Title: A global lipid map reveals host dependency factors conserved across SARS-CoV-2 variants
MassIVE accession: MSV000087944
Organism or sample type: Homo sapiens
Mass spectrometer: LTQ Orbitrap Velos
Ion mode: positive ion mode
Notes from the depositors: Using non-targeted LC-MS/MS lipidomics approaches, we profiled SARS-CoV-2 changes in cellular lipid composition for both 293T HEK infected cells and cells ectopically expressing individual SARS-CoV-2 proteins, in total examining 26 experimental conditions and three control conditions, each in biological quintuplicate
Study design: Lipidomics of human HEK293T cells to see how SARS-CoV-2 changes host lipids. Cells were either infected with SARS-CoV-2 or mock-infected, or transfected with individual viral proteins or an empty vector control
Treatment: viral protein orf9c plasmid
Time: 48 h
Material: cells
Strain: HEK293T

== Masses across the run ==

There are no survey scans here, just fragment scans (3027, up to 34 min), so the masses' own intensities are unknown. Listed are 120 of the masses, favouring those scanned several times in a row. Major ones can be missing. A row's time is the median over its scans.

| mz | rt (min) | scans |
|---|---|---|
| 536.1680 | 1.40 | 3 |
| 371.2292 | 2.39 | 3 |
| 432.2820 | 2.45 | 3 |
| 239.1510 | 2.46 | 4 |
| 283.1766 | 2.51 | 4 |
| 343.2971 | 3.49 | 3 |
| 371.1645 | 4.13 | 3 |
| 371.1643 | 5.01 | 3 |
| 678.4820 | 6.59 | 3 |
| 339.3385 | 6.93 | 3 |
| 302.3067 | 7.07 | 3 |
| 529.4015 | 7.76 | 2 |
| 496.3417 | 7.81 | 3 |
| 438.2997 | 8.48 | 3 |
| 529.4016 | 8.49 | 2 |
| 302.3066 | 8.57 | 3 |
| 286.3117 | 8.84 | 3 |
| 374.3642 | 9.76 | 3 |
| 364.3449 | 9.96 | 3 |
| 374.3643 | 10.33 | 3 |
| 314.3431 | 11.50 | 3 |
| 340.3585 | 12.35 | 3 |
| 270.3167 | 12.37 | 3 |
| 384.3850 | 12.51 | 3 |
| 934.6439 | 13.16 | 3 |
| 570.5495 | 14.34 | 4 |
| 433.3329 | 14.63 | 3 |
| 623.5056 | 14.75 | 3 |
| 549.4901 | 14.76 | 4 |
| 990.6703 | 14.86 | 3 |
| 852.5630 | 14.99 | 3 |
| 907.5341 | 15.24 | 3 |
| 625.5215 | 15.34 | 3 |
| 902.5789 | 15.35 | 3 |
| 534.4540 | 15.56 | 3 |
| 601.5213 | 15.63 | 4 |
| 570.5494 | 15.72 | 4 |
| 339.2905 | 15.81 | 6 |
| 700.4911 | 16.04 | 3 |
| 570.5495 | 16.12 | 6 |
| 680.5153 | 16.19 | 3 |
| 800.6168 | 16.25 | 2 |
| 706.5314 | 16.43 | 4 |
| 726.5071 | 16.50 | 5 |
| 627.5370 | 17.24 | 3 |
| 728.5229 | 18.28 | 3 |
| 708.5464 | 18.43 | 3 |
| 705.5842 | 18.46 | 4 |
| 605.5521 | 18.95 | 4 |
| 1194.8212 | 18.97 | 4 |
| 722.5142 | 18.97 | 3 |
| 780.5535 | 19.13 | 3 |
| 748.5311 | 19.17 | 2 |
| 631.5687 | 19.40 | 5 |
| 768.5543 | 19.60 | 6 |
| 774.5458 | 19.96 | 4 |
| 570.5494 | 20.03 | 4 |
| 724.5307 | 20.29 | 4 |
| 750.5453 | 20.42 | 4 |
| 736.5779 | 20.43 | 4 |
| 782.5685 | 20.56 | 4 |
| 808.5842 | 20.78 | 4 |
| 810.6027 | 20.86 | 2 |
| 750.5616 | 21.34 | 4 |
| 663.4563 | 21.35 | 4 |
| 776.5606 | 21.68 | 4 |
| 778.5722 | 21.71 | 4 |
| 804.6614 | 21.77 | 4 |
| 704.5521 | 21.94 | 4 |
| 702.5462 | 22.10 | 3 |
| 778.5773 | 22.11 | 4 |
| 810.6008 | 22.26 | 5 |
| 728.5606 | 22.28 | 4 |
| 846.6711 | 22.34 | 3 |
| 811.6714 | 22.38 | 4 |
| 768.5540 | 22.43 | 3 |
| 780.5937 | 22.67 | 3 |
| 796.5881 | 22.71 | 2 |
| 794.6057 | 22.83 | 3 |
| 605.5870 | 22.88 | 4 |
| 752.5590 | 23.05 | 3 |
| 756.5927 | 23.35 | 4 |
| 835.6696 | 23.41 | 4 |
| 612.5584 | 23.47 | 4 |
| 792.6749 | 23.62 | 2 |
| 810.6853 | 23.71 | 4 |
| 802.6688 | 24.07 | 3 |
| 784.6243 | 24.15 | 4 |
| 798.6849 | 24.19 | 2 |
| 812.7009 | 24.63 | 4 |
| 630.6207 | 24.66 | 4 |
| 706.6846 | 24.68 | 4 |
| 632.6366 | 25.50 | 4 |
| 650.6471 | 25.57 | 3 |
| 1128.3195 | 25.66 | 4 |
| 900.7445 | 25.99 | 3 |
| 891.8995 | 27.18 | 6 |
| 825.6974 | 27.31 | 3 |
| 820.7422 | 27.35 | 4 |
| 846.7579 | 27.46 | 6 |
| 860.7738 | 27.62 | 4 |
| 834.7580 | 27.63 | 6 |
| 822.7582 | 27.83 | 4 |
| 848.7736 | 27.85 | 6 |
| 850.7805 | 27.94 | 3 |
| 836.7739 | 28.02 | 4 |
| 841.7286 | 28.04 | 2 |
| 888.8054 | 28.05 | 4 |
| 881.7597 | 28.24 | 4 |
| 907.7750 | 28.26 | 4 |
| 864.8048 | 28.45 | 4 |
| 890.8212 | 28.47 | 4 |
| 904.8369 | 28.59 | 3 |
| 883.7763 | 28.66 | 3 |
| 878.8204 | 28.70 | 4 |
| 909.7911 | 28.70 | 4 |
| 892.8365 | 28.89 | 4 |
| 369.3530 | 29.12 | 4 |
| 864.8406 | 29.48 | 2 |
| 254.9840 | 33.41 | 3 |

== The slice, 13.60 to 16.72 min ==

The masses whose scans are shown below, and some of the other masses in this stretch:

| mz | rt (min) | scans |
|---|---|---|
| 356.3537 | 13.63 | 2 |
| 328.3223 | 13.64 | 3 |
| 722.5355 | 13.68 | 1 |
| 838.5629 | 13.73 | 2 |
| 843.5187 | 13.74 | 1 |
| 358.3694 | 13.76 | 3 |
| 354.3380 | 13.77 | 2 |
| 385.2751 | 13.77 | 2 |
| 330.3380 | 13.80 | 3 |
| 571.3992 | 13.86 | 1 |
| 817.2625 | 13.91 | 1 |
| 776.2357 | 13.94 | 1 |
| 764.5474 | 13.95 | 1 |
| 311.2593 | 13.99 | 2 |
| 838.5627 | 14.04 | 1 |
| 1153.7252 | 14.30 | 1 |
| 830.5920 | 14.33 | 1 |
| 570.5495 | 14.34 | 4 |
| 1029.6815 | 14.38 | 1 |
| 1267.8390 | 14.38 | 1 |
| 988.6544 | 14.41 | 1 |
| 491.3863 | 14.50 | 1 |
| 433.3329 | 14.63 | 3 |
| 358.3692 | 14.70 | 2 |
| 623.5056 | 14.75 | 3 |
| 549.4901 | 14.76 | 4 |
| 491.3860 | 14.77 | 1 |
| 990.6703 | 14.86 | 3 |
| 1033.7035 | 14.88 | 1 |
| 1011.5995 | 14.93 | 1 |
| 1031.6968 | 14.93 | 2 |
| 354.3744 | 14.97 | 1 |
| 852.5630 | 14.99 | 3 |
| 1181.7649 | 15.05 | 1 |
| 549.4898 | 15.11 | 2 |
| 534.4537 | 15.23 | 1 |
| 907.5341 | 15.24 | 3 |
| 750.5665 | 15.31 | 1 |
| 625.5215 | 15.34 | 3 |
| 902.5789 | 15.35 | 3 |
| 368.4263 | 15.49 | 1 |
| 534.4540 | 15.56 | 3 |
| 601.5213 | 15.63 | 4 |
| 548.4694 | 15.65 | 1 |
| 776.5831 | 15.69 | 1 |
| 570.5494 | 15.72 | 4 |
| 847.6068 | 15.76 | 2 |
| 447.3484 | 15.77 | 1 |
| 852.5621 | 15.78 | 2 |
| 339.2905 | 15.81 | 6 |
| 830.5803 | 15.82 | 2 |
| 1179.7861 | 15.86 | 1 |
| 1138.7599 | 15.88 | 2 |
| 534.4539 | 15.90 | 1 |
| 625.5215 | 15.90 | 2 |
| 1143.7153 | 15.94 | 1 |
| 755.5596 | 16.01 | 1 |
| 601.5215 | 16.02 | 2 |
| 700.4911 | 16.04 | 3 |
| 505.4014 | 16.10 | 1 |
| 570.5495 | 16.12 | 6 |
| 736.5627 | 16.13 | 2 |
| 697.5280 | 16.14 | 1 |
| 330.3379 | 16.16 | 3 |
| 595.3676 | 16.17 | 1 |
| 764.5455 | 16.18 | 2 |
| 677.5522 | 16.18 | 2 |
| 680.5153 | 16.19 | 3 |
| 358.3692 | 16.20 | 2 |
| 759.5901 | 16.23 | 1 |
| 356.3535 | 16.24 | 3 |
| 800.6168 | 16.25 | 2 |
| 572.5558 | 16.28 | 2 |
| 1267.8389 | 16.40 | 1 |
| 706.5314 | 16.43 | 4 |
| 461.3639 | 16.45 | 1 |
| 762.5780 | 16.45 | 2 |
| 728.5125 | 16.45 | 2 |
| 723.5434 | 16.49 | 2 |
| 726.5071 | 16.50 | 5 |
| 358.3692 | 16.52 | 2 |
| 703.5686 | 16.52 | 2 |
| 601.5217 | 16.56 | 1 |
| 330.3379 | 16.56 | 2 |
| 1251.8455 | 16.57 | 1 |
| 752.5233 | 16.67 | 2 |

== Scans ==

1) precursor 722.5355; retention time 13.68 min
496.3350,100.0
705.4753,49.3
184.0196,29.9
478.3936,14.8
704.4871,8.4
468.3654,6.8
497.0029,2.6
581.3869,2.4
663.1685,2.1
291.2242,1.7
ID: Ion formula probably C38H77NO9P+. A better scan would help confirm this.

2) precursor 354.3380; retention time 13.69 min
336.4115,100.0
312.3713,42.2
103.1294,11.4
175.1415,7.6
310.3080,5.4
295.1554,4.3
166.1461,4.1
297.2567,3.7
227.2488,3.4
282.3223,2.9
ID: Ion formula probably C22H44NO2+. A better scan would help confirm this. Much of the strong signal is not assigned to this ion.

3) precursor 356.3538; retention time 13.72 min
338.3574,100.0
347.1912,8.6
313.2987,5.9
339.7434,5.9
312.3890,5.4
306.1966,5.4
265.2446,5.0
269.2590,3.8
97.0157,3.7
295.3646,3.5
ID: Ion formula probably C22H46NO2+. Much of the strong signal is not assigned to this ion.

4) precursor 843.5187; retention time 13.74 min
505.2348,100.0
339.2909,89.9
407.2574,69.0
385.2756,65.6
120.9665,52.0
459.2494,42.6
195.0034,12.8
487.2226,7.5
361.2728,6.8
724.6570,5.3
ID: Ion formula probably C46H77NaO10P+.
Fragment ions: 195.0034 = C3H9NaO6P+; 339.2909 = C21H39O3+; 361.2728 = C21H38NaO3+; 385.2756 = C25H37O3+; 459.2494 = C21H41NaO7P+; 487.2226 = C25H37NaO6P+; 505.2348 = C25H39NaO7P+

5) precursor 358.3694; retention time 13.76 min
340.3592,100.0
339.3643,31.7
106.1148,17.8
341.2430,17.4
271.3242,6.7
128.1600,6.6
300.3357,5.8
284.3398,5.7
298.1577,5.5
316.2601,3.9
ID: Ion formula C22H48NO2+; adduct and structure open.
Fragment ions: 340.3592 = C22H46NO+ (loss of H2O)

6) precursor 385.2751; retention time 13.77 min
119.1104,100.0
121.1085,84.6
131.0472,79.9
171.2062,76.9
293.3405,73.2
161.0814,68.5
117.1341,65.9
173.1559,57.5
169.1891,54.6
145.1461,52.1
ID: Ion formula C25H37O3+; adduct and structure open. A better scan would help confirm this. Much of the strong signal is not assigned to this ion.

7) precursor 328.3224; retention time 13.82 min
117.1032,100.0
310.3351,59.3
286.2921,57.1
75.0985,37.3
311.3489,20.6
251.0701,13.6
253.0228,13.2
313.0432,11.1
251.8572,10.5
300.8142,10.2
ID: Ion formula C20H42NO2+; adduct and structure open. Much of the strong signal is not assigned to this ion.

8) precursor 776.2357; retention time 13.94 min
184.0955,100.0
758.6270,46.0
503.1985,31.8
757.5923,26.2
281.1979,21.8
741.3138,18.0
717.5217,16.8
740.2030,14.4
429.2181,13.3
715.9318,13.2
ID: Likely siloxane background ion. A better scan would help confirm this.

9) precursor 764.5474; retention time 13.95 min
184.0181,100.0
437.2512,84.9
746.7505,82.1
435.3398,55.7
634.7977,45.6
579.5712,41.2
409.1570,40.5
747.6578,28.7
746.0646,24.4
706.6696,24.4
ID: Ion formula probably C40H79NO10P+. A better scan would help confirm this.

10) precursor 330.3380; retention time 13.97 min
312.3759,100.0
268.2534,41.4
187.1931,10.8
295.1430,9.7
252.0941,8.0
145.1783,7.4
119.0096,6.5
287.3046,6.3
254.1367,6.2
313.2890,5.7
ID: Ion formula probably C20H44NO2+. Much of the strong signal is not assigned to this ion.

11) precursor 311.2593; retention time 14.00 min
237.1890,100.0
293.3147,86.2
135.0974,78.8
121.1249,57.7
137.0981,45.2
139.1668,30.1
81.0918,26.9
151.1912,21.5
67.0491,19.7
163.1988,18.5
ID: Ion formula C19H35O3+; adduct and structure open. A better scan would help confirm this. Much of the strong signal is not assigned to this ion.

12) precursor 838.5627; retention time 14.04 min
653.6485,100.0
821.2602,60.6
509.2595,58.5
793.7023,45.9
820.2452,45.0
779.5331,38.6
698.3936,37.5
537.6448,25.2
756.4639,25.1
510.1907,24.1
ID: Ion formula probably C46H81NO10P+. Much of the strong signal is not assigned to this ion.

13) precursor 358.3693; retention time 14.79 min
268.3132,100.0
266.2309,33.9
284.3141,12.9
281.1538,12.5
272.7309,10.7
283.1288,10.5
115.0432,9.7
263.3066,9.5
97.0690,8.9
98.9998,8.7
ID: Ion formula C22H48NO2+; adduct and structure open.

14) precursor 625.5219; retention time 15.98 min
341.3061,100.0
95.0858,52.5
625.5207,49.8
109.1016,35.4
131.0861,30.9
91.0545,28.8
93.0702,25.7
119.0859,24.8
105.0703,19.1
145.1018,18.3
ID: Ion formula probably C41H69O4+.
Fragment ions: 91.0545 = C7H7+; 93.0702 = C7H9+; 95.0858 = C7H11+; 105.0703 = C8H9+; 109.1016 = C8H13+; 119.0859 = C9H11+; 131.0861 = C10H11+; 145.1018 = C11H13+; 341.3061 = C21H41O3+; 625.5207 = precursor

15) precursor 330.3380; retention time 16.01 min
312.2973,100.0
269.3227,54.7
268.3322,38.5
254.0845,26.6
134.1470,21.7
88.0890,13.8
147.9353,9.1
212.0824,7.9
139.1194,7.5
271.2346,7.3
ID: Ion formula C20H44NO2+; adduct and structure open. Much of the strong signal is not assigned to this ion.

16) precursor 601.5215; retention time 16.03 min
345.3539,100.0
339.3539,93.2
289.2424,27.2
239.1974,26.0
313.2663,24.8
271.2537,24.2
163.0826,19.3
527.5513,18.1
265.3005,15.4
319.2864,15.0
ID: Ion formula probably C39H69O4+.

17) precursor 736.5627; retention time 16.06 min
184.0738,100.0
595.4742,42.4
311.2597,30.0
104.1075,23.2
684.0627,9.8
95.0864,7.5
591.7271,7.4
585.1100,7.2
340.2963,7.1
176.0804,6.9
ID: Small ions: 104.1075 C5H14NO+, 95.0864 C7H11+. Commonly read as 104.1075 (choline), though other structures fit.

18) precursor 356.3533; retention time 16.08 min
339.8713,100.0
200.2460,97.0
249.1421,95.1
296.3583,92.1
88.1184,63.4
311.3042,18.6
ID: Ion formula probably C22H46NO2+. Much of the strong signal is not assigned to this ion.

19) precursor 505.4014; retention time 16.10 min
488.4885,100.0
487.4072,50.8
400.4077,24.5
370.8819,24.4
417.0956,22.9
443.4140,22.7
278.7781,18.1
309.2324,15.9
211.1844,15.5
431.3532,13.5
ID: Ion formula probably C30H53N2O4+. A better scan would help confirm this. Much of the strong signal is not assigned to this ion.

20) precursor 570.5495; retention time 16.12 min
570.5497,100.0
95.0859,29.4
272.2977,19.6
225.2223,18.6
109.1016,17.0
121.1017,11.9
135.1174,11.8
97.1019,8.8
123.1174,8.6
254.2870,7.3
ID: Small ions: 135.1174 C10H15+, 123.1174 C9H15+, 121.1017 C9H13+, 109.1016 C8H13+, 97.1019 C7H13+, 95.0859 C7H11+.

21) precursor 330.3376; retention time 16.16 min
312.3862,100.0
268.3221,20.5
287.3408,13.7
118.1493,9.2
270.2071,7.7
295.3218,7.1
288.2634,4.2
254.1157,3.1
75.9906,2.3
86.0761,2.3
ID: Ion formula C20H44NO2+; adduct and structure open. A better scan would help confirm this. Much of the strong signal is not assigned to this ion.

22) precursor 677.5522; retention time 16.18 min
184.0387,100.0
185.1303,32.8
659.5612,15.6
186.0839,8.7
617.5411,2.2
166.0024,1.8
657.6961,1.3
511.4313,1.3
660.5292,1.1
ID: Ion formula probably C45H73O4+. A better scan would help confirm this. Much of the strong signal is not assigned to this ion.

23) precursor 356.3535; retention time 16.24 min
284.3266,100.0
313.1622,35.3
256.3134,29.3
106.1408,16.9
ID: Ion formula C22H46NO2+; adduct and structure open. Much of the strong signal is not assigned to this ion.

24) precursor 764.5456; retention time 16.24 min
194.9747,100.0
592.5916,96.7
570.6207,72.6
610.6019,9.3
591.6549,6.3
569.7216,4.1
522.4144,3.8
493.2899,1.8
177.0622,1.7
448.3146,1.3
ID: Ion formula probably C40H79NO10P+. A better scan would help confirm this. Much of the strong signal is not assigned to this ion.

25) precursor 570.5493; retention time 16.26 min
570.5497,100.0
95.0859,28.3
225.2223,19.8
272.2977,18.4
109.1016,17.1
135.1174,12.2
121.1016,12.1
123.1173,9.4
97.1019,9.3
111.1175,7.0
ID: Small ions: 135.1174 C10H15+, 123.1173 C9H15+, 121.1016 C9H13+, 111.1175 C8H15+, 109.1016 C8H13+, 97.1019 C7H13+, 95.0859 C7H11+.

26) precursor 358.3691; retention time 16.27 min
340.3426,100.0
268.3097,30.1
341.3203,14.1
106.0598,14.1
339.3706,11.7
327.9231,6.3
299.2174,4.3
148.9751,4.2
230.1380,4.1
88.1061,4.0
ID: Ion formula probably C22H48NO2+. Much of the strong signal is not assigned to this ion.

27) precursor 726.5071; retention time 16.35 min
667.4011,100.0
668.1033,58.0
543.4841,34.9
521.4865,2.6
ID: Ion formula probably C38H74NNaO8P+. A better scan would help confirm this. Much of the strong signal is not assigned to this ion.

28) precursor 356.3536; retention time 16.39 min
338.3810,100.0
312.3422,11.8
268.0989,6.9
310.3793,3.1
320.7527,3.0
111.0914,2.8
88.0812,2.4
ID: Ion formula C22H46NO2+; adduct and structure open. Much of the strong signal is not assigned to this ion.

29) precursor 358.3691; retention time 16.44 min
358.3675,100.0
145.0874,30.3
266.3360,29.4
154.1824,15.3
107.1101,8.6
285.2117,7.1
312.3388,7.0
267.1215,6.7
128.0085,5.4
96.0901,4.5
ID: Ion formula probably C22H48NO2+.

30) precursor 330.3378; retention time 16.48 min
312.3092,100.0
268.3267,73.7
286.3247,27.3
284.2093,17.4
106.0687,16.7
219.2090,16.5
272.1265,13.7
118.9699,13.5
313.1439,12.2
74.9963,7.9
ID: Ion formula probably C20H44NO2+. Much of the strong signal is not assigned to this ion.

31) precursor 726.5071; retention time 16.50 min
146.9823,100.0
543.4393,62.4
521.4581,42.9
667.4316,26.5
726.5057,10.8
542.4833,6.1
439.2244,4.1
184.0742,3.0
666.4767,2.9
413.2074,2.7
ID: C38H74NNaO8P+; most likely C38H74NO8P as [M+Na]+. No structure assigned. Class: Glycerophospholipids.
Fragment ions: 146.9823 = C2H5NaO4P+; 439.2244 = C21H37NaO6P+; 521.4581 = C33H61O4+; 543.4393 = C33H60NaO4+ (loss of C5H14NO4P); 667.4316 = C35H65NaO8P+ (loss of C3H9N); 726.5057 = precursor

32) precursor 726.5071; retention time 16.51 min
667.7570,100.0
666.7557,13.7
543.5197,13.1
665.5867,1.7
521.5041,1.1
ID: Ion formula probably C38H74NNaO8P+. A better scan would help confirm this. Much of the strong signal is not assigned to this ion.

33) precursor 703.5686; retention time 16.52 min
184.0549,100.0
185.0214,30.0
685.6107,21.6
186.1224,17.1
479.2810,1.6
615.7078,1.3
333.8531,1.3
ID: Ion formula probably C47H75O4+. A better scan would help confirm this. Much of the strong signal is not assigned to this ion.

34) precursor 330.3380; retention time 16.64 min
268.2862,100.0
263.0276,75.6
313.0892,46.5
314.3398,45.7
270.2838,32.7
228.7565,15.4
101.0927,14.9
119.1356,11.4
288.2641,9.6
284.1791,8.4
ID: Ion formula probably C20H44NO2+. Much of the strong signal is not assigned to this ion.

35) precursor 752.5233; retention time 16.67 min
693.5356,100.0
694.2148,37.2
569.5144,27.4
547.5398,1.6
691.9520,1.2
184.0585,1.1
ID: Ion formula C40H76NNaO8P+; adduct and structure open. A better scan would help confirm this.

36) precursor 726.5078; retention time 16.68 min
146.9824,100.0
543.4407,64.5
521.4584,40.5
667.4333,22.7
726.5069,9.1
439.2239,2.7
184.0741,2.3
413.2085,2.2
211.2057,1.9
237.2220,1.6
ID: C38H74NNaO8P+; most likely C38H74NO8P as [M+Na]+. No structure assigned. Class: Glycerophospholipids.
Fragment ions: 146.9824 = C2H5NaO4P+; 521.4584 = C33H61O4+; 543.4407 = C33H60NaO4+ (loss of C5H14NO4P); 667.4333 = C35H65NaO8P+ (loss of C3H9N); 726.5069 = precursor

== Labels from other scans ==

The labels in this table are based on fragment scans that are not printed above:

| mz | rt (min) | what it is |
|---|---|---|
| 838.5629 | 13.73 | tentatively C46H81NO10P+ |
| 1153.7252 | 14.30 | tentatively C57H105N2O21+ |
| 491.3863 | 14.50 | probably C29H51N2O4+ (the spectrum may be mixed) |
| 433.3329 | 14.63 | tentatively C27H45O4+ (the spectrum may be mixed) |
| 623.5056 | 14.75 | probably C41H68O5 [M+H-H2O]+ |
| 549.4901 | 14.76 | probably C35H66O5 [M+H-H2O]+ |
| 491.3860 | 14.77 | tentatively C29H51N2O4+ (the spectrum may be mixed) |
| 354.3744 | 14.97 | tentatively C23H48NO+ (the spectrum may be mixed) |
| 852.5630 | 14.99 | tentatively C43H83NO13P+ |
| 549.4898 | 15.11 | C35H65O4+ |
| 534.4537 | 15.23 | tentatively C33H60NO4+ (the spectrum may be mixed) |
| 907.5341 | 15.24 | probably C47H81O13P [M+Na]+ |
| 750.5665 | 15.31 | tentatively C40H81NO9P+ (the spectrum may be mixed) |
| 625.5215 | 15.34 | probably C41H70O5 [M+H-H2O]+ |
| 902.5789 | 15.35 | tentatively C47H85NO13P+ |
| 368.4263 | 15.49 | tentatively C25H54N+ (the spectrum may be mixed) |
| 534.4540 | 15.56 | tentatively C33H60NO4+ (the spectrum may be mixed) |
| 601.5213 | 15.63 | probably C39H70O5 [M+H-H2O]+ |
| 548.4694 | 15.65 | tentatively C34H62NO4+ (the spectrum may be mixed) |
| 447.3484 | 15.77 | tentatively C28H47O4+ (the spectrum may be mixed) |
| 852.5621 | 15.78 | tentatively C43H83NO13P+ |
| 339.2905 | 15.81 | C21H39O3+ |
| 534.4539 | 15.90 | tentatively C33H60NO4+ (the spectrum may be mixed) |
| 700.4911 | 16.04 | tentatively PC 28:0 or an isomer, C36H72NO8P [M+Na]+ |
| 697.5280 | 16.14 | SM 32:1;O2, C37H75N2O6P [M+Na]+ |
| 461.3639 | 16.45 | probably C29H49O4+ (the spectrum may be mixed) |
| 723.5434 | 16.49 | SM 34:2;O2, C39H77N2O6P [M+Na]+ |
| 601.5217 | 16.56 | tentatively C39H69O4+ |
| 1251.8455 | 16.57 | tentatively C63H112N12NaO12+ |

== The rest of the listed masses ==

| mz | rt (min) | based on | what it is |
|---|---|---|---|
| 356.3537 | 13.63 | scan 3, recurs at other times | tentatively C22H46NO2+ (the spectrum may be mixed) (perhaps background, or a peak's tail) |
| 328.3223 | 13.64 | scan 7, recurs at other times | probably C20H42NO2+ (the spectrum may be mixed) (perhaps background, or a peak's tail) |
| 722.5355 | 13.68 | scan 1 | tentatively C38H77NO9P+ |
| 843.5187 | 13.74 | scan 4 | tentatively C46H77NaO10P+ |
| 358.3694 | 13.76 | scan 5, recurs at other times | C22H48NO2+ (perhaps background, or a peak's tail) |
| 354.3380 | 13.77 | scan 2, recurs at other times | tentatively C22H44NO2+ (the spectrum may be mixed) (perhaps background, or a peak's tail) |
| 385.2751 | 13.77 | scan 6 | probably C25H37O3+ (the spectrum may be mixed) |
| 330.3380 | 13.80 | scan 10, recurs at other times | tentatively C20H44NO2+ (the spectrum may be mixed) (perhaps background, or a peak's tail) |
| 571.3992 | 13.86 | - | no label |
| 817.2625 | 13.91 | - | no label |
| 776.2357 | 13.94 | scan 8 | probably a siloxane background ion |
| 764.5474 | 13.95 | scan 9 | tentatively C40H79NO10P+ |
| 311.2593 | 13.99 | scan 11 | probably C19H35O3+ (the spectrum may be mixed) |
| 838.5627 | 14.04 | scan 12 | tentatively C46H81NO10P+ (the spectrum may be mixed) |
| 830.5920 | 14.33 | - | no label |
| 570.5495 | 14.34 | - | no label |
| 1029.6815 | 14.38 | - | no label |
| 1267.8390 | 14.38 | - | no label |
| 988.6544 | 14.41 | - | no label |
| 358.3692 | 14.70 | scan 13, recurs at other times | C22H48NO2+ (perhaps background, or a peak's tail) |
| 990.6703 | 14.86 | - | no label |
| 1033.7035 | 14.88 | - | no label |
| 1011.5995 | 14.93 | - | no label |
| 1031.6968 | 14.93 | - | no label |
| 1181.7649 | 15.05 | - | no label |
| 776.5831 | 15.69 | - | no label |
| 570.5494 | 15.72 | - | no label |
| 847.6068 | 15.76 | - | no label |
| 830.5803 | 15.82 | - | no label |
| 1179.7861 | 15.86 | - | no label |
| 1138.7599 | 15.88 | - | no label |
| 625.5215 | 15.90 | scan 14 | tentatively C41H69O4+ |
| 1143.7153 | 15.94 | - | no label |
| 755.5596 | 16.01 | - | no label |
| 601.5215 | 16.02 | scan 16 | tentatively C39H69O4+ |
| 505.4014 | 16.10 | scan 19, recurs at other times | tentatively C30H53N2O4+ (the spectrum may be mixed) (perhaps background, or a peak's tail) |
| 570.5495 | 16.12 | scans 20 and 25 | no label |
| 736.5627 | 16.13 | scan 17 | no label |
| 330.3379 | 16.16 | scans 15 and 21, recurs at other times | probably C20H44NO2+ (the spectrum may be mixed) (perhaps background, or a peak's tail) |
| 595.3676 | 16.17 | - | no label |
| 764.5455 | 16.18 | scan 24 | tentatively C40H79NO10P+ (the spectrum may be mixed) |
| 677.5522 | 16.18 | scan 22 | tentatively C45H73O4+ (the spectrum may be mixed) |
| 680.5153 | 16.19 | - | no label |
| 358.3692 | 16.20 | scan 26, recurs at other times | tentatively C22H48NO2+ (the spectrum may be mixed) (perhaps background, or a peak's tail) |
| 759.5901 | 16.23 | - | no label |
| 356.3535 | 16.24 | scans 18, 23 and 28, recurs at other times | tentatively C22H46NO2+ (the spectrum may be mixed) (perhaps background, or a peak's tail) |
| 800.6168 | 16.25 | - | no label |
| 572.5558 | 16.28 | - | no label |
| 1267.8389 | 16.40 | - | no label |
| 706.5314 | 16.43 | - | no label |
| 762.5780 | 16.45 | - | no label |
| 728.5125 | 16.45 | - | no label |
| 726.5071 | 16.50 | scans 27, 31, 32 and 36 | probably C38H74NO8P [M+Na]+ |
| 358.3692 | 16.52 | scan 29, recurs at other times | tentatively C22H48NO2+ (perhaps background, or a peak's tail) |
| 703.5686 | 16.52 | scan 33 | tentatively C47H75O4+ (the spectrum may be mixed) |
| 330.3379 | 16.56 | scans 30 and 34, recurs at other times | tentatively C20H44NO2+ (the spectrum may be mixed) (perhaps background, or a peak's tail) |
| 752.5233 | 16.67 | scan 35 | probably C40H76NNaO8P+ |